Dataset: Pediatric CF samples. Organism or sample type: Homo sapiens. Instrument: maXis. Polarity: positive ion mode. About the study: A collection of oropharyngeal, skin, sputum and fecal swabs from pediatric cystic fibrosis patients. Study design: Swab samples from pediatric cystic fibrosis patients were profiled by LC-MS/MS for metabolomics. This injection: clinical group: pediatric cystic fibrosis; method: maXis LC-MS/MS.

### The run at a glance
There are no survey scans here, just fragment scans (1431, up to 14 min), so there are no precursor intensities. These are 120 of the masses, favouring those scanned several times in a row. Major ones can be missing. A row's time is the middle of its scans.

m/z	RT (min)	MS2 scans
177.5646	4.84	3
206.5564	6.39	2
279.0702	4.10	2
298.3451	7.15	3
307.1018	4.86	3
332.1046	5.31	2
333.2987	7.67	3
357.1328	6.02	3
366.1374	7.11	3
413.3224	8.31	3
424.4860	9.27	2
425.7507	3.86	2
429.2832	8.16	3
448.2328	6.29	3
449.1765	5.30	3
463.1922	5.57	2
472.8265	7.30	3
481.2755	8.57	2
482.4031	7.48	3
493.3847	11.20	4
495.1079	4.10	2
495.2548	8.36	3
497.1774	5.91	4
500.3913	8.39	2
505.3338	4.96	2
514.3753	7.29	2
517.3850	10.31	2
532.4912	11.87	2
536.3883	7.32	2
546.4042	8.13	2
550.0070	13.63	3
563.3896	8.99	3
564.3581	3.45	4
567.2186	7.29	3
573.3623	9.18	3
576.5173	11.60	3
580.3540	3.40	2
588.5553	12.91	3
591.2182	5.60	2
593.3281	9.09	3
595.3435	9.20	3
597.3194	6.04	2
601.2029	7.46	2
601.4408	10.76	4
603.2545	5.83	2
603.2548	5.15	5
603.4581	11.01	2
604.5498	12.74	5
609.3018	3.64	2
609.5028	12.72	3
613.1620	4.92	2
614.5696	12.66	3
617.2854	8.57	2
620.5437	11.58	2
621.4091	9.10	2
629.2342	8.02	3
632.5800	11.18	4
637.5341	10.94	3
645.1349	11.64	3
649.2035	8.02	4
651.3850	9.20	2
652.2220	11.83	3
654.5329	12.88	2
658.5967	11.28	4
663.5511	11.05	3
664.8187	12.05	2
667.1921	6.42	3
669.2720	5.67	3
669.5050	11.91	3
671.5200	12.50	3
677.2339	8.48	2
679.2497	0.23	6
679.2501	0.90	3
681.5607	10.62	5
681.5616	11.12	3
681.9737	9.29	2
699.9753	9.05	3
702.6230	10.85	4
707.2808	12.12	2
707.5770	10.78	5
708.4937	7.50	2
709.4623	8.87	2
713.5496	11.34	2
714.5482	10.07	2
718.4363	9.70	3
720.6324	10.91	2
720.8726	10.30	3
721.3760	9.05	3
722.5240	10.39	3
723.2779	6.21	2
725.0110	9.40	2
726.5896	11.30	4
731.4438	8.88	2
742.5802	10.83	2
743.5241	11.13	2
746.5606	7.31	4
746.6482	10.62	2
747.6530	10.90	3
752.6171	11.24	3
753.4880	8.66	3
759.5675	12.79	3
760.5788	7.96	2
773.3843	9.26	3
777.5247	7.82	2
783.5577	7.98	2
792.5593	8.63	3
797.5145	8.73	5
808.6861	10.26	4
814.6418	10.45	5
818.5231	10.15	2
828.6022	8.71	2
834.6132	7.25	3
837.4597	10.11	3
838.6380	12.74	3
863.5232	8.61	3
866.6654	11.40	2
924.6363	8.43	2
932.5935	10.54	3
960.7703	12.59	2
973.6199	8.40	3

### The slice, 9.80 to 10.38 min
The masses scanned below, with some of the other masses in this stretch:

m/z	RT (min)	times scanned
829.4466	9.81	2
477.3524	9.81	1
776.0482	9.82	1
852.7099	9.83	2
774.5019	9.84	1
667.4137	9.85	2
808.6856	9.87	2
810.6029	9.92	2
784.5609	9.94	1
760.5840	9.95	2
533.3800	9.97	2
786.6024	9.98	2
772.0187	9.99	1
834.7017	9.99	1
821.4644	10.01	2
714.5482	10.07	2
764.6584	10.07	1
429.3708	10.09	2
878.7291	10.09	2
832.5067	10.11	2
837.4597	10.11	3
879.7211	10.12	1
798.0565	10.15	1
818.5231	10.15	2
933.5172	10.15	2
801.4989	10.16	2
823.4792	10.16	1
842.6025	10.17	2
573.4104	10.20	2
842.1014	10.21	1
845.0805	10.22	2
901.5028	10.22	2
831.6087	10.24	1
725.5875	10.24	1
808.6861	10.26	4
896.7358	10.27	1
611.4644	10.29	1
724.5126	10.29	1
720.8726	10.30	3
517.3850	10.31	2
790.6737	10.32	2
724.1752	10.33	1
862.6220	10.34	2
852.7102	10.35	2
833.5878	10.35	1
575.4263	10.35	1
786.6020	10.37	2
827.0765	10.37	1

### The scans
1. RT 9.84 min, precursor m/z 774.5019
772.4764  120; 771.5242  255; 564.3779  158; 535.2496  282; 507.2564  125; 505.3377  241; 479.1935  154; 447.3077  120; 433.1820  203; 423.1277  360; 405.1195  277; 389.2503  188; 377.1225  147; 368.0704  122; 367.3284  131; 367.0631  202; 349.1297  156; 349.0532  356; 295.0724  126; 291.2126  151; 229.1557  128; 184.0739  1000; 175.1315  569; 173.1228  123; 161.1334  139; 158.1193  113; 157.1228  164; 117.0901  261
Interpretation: Level 3: PC 36:8 | C44H72NO8P | [M+H]+.
Peaks: 564.3779 C32H55NO5P+; 447.3077 C27H43O5+; 349.1297 C21H19NO4+•; 295.0724 C14H16O5P+; 175.1315 C9H19O3+; 157.1228 C9H17O2+; 117.0901 C6H13O2+

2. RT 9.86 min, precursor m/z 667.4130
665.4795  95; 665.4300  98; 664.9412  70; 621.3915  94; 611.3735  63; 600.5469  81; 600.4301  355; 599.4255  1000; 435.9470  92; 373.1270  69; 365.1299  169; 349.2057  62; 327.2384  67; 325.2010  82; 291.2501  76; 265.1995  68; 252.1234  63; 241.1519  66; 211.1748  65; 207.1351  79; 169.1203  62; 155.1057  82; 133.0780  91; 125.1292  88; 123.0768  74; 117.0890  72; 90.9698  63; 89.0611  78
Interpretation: Ion formula probably C38H60NaO8+. This scan alone may not settle the call. Confidence 0.63.
Peaks: 373.1270 C20H21O7+; 325.2010 C18H29O5+; 265.1995 C13H29O5+; 207.1351 C11H20NaO2+; 169.1203 C8H18NaO2+; 155.1057 C9H15O2+; 123.0768 C6H12NaO+

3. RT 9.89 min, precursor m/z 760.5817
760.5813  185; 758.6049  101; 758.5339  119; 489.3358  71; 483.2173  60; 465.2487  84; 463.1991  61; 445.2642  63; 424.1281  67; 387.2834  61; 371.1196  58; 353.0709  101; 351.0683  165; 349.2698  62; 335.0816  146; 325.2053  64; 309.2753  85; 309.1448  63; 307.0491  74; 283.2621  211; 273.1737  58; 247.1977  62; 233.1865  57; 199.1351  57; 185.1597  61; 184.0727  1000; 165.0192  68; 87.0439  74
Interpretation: Level 3: PC 34:1 | C42H82NO8P | [M+H]+.
Peaks: 760.5813 precursor; 309.1448 C13H26O6P+; 283.2621 C18H35O2+; 184.0727 C5H15NO4P+; 87.0439 C4H7O2+

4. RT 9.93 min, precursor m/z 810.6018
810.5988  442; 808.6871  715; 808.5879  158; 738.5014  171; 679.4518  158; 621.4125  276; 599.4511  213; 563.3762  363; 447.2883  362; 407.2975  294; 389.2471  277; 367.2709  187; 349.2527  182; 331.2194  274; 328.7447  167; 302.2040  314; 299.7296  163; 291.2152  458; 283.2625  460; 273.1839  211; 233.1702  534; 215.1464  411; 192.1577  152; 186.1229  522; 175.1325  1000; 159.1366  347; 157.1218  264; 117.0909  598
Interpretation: A weak lead: PC 38:4, C46H84NO8P, [M+H]+. This scan alone may not settle the call. Confidence 0.66.
Peaks: 810.5988 precursor; 738.5014 C41H73NO8P+ loss of C5H12; 679.4518 C38H66NO7P+•; 621.4125 C35H60NO6P+•; 447.2883 C26H42NO3P+•; 389.2471 C27H33O2+; 367.2709 C21H37NO4+•; 349.2527 C25H33O+; 291.2152 C15H31O5+; 283.2625 C18H35O2+; 273.1839 C18H25O2+; 175.1325 C9H19O3+; 159.1366 C9H19O2+; 157.1218 C9H17O2+; 117.0909 C6H13O2+

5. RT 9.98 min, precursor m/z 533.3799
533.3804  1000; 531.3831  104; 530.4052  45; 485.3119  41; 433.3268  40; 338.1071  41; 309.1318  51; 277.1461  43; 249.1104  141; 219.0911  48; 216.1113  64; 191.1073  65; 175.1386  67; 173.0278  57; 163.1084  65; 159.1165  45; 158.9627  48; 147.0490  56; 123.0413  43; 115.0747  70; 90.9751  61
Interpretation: Ion formula probably C30H54NaO6+. Another ion of the same compound would help confirm this.

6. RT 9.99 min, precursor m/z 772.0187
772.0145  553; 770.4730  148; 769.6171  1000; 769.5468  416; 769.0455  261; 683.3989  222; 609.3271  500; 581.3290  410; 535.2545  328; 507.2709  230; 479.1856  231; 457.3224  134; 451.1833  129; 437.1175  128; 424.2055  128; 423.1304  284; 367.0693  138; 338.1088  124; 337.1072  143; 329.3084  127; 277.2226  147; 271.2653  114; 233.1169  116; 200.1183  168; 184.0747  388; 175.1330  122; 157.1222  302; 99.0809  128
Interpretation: Low-mass fragments fit 157.1222 C9H17O2+, 99.0809 C6H11O+.

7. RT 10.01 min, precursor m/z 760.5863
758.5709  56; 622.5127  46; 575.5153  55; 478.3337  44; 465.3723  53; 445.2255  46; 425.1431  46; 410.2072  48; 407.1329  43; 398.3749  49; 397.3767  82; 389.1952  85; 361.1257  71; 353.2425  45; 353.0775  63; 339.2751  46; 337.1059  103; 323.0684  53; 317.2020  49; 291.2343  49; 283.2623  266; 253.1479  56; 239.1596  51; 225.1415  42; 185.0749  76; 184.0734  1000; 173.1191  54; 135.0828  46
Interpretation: PC 34:1, C42H82NO8P, [M+H]+; phosphatidylcholine by its class-specific fragments.
Peaks: 622.5127 C34H73NO6P+; 410.2072 C21H33NO5P+; 353.2425 C17H38O5P+; 283.2623 C18H35O2+; 184.0734 C5H15NO4P+

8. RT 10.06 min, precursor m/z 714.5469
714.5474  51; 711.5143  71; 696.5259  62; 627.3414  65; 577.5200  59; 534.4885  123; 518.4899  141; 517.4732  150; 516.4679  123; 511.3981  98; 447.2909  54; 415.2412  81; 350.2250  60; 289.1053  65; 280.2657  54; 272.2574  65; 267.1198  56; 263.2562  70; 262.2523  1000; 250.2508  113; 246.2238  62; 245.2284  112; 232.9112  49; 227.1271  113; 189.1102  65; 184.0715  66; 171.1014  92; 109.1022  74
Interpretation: Likely the lipid HexCer 34:2;O3 (C40H75NO9, [M+H]+). Confidence 0.74.
Peaks: 714.5474 precursor; 577.5200 C37H69O4+; 534.4885 C34H64NO3+; 518.4899 C34H64NO2+; 517.4732 C38H61+; 516.4679 C38H60+•; 511.3981 C30H55O6+; 289.1053 C16H17O5+; 272.2574 C16H34NO2+; 262.2523 C18H32N+; 227.1271 C12H19O4+; 171.1014 C9H15O3+

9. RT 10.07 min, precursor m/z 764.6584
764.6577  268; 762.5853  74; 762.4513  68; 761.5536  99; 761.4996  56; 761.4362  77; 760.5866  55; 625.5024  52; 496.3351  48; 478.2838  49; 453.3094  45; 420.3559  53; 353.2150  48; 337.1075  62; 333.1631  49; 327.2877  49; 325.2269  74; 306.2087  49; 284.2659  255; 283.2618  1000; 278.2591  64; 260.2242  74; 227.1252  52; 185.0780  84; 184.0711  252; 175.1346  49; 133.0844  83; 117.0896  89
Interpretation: Ion formula probably C43H90NO9+. This scan alone may not settle the call. Confidence 0.72.
Ranked candidates for C43H86O9 [M+NH4]+: CCCCCCCCCCCCCCCC(=O)OCCOCCOCCOCCOCCOCCOCCOCCCCCCCCCCCCC, p=0.34; other, p=0.66
Peaks: 764.6577 precursor; 353.2150 C16H33O8+; 327.2877 C20H39O3+; 283.2618 C18H35O2+

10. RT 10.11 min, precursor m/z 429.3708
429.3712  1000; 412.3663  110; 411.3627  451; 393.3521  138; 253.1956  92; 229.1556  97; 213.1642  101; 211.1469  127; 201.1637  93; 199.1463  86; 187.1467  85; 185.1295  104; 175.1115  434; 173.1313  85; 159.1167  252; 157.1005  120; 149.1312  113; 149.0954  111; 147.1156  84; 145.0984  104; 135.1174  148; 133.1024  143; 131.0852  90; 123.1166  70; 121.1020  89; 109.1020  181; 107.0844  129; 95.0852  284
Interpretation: [M+H]+ of C29H48O2; a weak lead is CCC(CCC(C)C1CCC2C3C(=O)C=C4CC(O)CCC4(C)C3CCC12C)C(C)C or something close to it. Confidence 0.50. Class: Steroids and steroid derivatives.
Ranked candidates for C29H48O2 [M+H]+: CCC(CCC(C)C1CCC2C3C(=O)C=C4CC(O)CCC4(C)C3CCC12C)C(C)C, p=0.24; 6alpha-hydroxystigmast-4-en-3-one, CCC(CCC(C)C1CCC2C3CC(O)C4=CC(=O)CCC4(C)C3CCC12C)C(C)C, p=0.10; CCC(CCC(C)C1CCC2C3C(C=O)=C4CC(O)CCC4(C)C3CCC12C)C(C)C, p=0.05; other, p=0.61
Peaks: 429.3712 precursor; 411.3627 C29H47O+ loss of H2O; 393.3521 C29H45+ loss of 2 H2O; 213.1642 C16H21+; 211.1469 C16H19+; 201.1637 C15H21+; 187.1467 C14H19+; 175.1115 C12H15O+; 173.1313 C13H17+; 159.1167 C12H15+; 157.1005 C12H13+; 149.1312 C11H17+; 149.0954 C10H13O+; 147.1156 C11H15+; 135.1174 C10H15+; 131.0852 C10H11+; 123.1166 C9H15+; 107.0844 C8H11+; 95.0852 C7H11+

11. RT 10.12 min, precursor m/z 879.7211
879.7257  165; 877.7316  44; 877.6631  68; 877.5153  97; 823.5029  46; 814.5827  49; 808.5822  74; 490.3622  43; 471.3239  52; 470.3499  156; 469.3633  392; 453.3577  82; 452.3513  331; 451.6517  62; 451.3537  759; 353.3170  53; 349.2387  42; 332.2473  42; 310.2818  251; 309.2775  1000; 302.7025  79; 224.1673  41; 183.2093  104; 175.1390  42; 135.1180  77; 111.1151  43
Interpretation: Ion formula probably C58H96NaO4+. This scan alone may not settle the call. Confidence 0.82.
Peaks: 879.7257 precursor; 470.3499 C32H47NaO+•; 469.3633 C29H50NaO3+; 309.2775 C20H37O2+; 183.2093 C13H27+

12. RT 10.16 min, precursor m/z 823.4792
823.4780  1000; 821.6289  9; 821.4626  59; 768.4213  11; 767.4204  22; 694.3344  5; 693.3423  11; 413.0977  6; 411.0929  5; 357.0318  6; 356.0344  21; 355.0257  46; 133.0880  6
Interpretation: Ion formula probably C42H72NaO14+. This scan alone may not settle the call. Confidence 0.85.
Peaks: 823.4780 precursor; 767.4204 C38H64NaO14+ loss of C4H8; 693.3423 C34H54NaO13+; 411.0929 C18H19O11+; 356.0344 C12H13NaO11+•; 355.0257 C12H12NaO11+

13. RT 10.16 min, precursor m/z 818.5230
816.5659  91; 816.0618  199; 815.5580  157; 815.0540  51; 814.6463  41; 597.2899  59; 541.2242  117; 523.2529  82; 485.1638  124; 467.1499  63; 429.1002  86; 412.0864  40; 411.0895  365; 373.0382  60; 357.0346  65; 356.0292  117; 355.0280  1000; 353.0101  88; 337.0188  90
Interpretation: Ion formula probably C42H76NO14+. Another ion of the same compound would help confirm this. Confidence 0.79.
Peaks: 429.1002 C18H21O12+; 412.0864 C17H18NO11+; 411.0895 C18H19O11+; 373.0382 C14H13O12+; 355.0280 C14H11O11+; 337.0188 C14H9O10+

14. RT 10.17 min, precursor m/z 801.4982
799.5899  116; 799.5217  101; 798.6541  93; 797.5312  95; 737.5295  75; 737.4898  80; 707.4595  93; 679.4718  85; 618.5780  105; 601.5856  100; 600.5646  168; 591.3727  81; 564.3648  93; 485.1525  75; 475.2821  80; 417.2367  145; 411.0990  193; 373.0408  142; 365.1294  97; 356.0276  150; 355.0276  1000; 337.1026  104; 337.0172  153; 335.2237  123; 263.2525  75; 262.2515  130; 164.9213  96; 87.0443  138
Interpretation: Ion formula probably C42H73O14+. This scan alone may not settle the call. Confidence 0.83.
Peaks: 591.3727 C30H55O11+; 373.0408 C14H13O12+; 365.1294 C11H25O13+; 355.0276 C14H11O11+; 337.0172 C14H9O10+; 87.0443 C4H7O2+

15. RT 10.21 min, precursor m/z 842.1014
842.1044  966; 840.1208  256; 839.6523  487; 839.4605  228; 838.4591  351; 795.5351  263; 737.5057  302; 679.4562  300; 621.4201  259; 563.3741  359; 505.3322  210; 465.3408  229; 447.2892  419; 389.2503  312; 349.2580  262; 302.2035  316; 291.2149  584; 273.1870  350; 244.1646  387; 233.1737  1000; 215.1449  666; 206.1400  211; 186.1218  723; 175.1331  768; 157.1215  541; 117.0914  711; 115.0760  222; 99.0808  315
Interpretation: Low-mass fragments fit 117.0914 C6H13O2+, 99.0808 C6H11O+.

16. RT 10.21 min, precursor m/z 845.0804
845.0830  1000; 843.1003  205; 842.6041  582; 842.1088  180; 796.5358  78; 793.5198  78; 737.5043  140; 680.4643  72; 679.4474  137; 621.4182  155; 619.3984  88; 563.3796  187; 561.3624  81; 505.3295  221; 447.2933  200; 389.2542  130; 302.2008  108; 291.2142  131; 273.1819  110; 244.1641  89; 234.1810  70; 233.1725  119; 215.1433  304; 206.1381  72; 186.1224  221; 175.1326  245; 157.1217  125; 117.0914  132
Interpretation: Low-mass fragments fit 117.0914 C6H13O2+.

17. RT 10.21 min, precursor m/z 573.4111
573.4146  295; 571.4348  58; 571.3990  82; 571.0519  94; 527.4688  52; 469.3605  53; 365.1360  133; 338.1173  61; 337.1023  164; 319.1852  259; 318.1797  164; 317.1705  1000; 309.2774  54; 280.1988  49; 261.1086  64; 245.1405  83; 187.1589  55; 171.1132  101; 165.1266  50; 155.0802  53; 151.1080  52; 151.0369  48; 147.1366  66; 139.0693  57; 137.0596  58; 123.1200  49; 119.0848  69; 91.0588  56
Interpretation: Ion formula probably C33H58NaO6+. Confidence 0.74.
Peaks: 573.4146 precursor; 318.1797 C17H27NaO4+•; 317.1705 C17H26NaO4+; 309.2774 C20H37O2+; 261.1086 C13H18NaO4+; 165.1266 C11H17O+; 151.1080 C8H16NaO+; 151.0369 C6H8NaO3+; 147.1366 C8H19O2+; 137.0596 C8H9O2+; 119.0848 C9H11+

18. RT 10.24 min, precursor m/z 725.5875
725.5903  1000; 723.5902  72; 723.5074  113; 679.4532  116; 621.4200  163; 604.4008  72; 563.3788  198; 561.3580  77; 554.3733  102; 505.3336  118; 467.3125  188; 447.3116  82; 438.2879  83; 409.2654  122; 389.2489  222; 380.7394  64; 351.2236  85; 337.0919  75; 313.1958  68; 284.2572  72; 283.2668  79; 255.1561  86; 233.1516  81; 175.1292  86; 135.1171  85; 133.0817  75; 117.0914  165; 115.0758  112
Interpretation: Ion formula probably C41H82NaO8+. Another ion of the same compound would help confirm this.

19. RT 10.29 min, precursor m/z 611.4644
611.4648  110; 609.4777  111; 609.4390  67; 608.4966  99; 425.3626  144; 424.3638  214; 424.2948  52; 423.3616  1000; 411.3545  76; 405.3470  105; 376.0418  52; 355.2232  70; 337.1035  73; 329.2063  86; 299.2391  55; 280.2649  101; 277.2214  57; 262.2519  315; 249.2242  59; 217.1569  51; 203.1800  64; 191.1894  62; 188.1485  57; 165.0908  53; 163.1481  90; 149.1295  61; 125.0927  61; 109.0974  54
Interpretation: Ion formula probably C39H63O5+. This scan alone may not settle the call. Confidence 0.82.
Peaks: 611.4648 precursor; 425.3626 C26H49O4+; 423.3616 C30H47O+; 217.1569 C15H21O+; 165.0908 C10H13O2+; 163.1481 C12H19+

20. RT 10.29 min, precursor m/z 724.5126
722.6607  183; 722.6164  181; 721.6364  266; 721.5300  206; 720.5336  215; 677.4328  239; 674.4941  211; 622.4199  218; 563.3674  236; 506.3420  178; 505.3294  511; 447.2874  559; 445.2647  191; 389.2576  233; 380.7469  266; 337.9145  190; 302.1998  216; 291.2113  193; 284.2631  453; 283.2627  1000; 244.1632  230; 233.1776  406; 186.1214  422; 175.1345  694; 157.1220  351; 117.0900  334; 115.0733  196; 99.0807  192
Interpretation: Low-mass fragments fit 157.1220 C9H17O2+, 99.0807 C6H11O+.

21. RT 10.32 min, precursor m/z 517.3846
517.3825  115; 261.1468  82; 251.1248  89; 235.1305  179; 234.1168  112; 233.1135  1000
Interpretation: Likely formula C30H54O5 ([M+Na]+, ion C30H54NaO5+). Confidence 0.85.
Peaks: 517.3825 precursor; 261.1468 C16H21O3+; 251.1248 C12H20NaO4+; 235.1305 C12H20NaO3+; 233.1135 C12H18NaO3+

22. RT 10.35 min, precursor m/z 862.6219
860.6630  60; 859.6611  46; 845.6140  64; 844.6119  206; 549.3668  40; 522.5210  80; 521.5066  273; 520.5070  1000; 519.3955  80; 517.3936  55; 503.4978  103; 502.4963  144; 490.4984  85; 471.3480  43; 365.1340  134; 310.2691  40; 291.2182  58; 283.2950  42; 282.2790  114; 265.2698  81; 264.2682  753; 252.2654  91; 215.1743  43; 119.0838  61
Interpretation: C46H87NO13, [M+H]+: Hex2Cer 18:1;O2/16:0 or an isomer (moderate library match). (dihexosylceramide).
Peaks: 844.6119 C46H86NO12+ loss of H2O; 520.5070 C34H66NO2+; 502.4963 C34H64NO+; 490.4984 C33H64NO+; 282.2790 C18H36NO+; 264.2682 C18H34N+

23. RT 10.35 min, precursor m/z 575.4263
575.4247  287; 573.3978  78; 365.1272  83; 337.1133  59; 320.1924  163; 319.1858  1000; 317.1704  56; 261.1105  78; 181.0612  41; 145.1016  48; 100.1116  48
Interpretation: Ion formula probably C33H60NaO6+. Confidence 0.53.
Peaks: 575.4247 precursor; 319.1858 C17H28NaO4+; 317.1704 C17H26NaO4+; 145.1016 C11H13+

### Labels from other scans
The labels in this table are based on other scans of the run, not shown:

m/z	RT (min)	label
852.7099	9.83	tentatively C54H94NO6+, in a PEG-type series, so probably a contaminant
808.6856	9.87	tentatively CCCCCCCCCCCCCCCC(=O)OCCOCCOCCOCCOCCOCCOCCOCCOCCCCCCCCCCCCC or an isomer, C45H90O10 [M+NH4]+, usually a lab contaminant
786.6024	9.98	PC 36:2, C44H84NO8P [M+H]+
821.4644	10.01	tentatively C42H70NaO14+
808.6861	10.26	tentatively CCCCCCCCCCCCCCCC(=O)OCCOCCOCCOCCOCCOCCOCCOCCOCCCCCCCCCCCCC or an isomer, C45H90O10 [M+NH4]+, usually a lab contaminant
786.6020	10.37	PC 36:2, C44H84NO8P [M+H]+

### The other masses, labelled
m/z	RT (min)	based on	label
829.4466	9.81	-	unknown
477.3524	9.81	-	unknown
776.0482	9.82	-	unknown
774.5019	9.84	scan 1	PC 36:8, C44H72NO8P [M+H]+
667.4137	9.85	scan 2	tentatively C38H60NaO8+
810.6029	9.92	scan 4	tentatively PC 38:4, C46H84NO8P [M+H]+
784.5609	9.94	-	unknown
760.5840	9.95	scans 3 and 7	PC 34:1, C42H82NO8P [M+H]+
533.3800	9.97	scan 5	tentatively C30H54NaO6+
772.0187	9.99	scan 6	unknown
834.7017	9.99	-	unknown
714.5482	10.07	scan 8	likely HexCer 34:2;O3, C40H75NO9 [M+H]+
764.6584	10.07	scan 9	tentatively C43H90NO9+, in a PEG-type series, so probably a contaminant
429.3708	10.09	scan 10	tentatively CCC(CCC(C)C1CCC2C3C(=O)C=C4CC(O)CCC4(C)C3CCC12C)C(C)C or an isomer, C29H48O2 [M+H]+
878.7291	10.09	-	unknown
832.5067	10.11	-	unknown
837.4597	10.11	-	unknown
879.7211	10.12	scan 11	tentatively C58H96NaO4+
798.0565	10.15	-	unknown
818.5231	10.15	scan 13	tentatively C42H76NO14+
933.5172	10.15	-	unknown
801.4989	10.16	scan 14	tentatively C42H73O14+
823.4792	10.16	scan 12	tentatively C42H72NaO14+
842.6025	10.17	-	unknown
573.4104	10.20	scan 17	tentatively C33H58NaO6+
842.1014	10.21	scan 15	unknown
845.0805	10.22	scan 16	unknown
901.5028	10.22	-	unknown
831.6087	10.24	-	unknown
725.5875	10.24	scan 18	tentatively C41H82NaO8+
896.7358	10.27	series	likely an ethoxylated polymer, in a series 44.026 Da apart in neutral mass
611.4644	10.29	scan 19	tentatively C39H63O5+
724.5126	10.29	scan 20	unknown
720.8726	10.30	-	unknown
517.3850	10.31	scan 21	probably C30H54O5 [M+Na]+
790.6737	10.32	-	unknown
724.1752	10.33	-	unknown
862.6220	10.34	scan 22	tentatively Hex2Cer 18:1;O2/16:0 or an isomer, C46H87NO13 [M+H]+
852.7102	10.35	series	likely an ethoxylated polymer, in a series 44.026 Da apart in neutral mass
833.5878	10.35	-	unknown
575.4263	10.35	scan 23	tentatively C33H60NaO6+
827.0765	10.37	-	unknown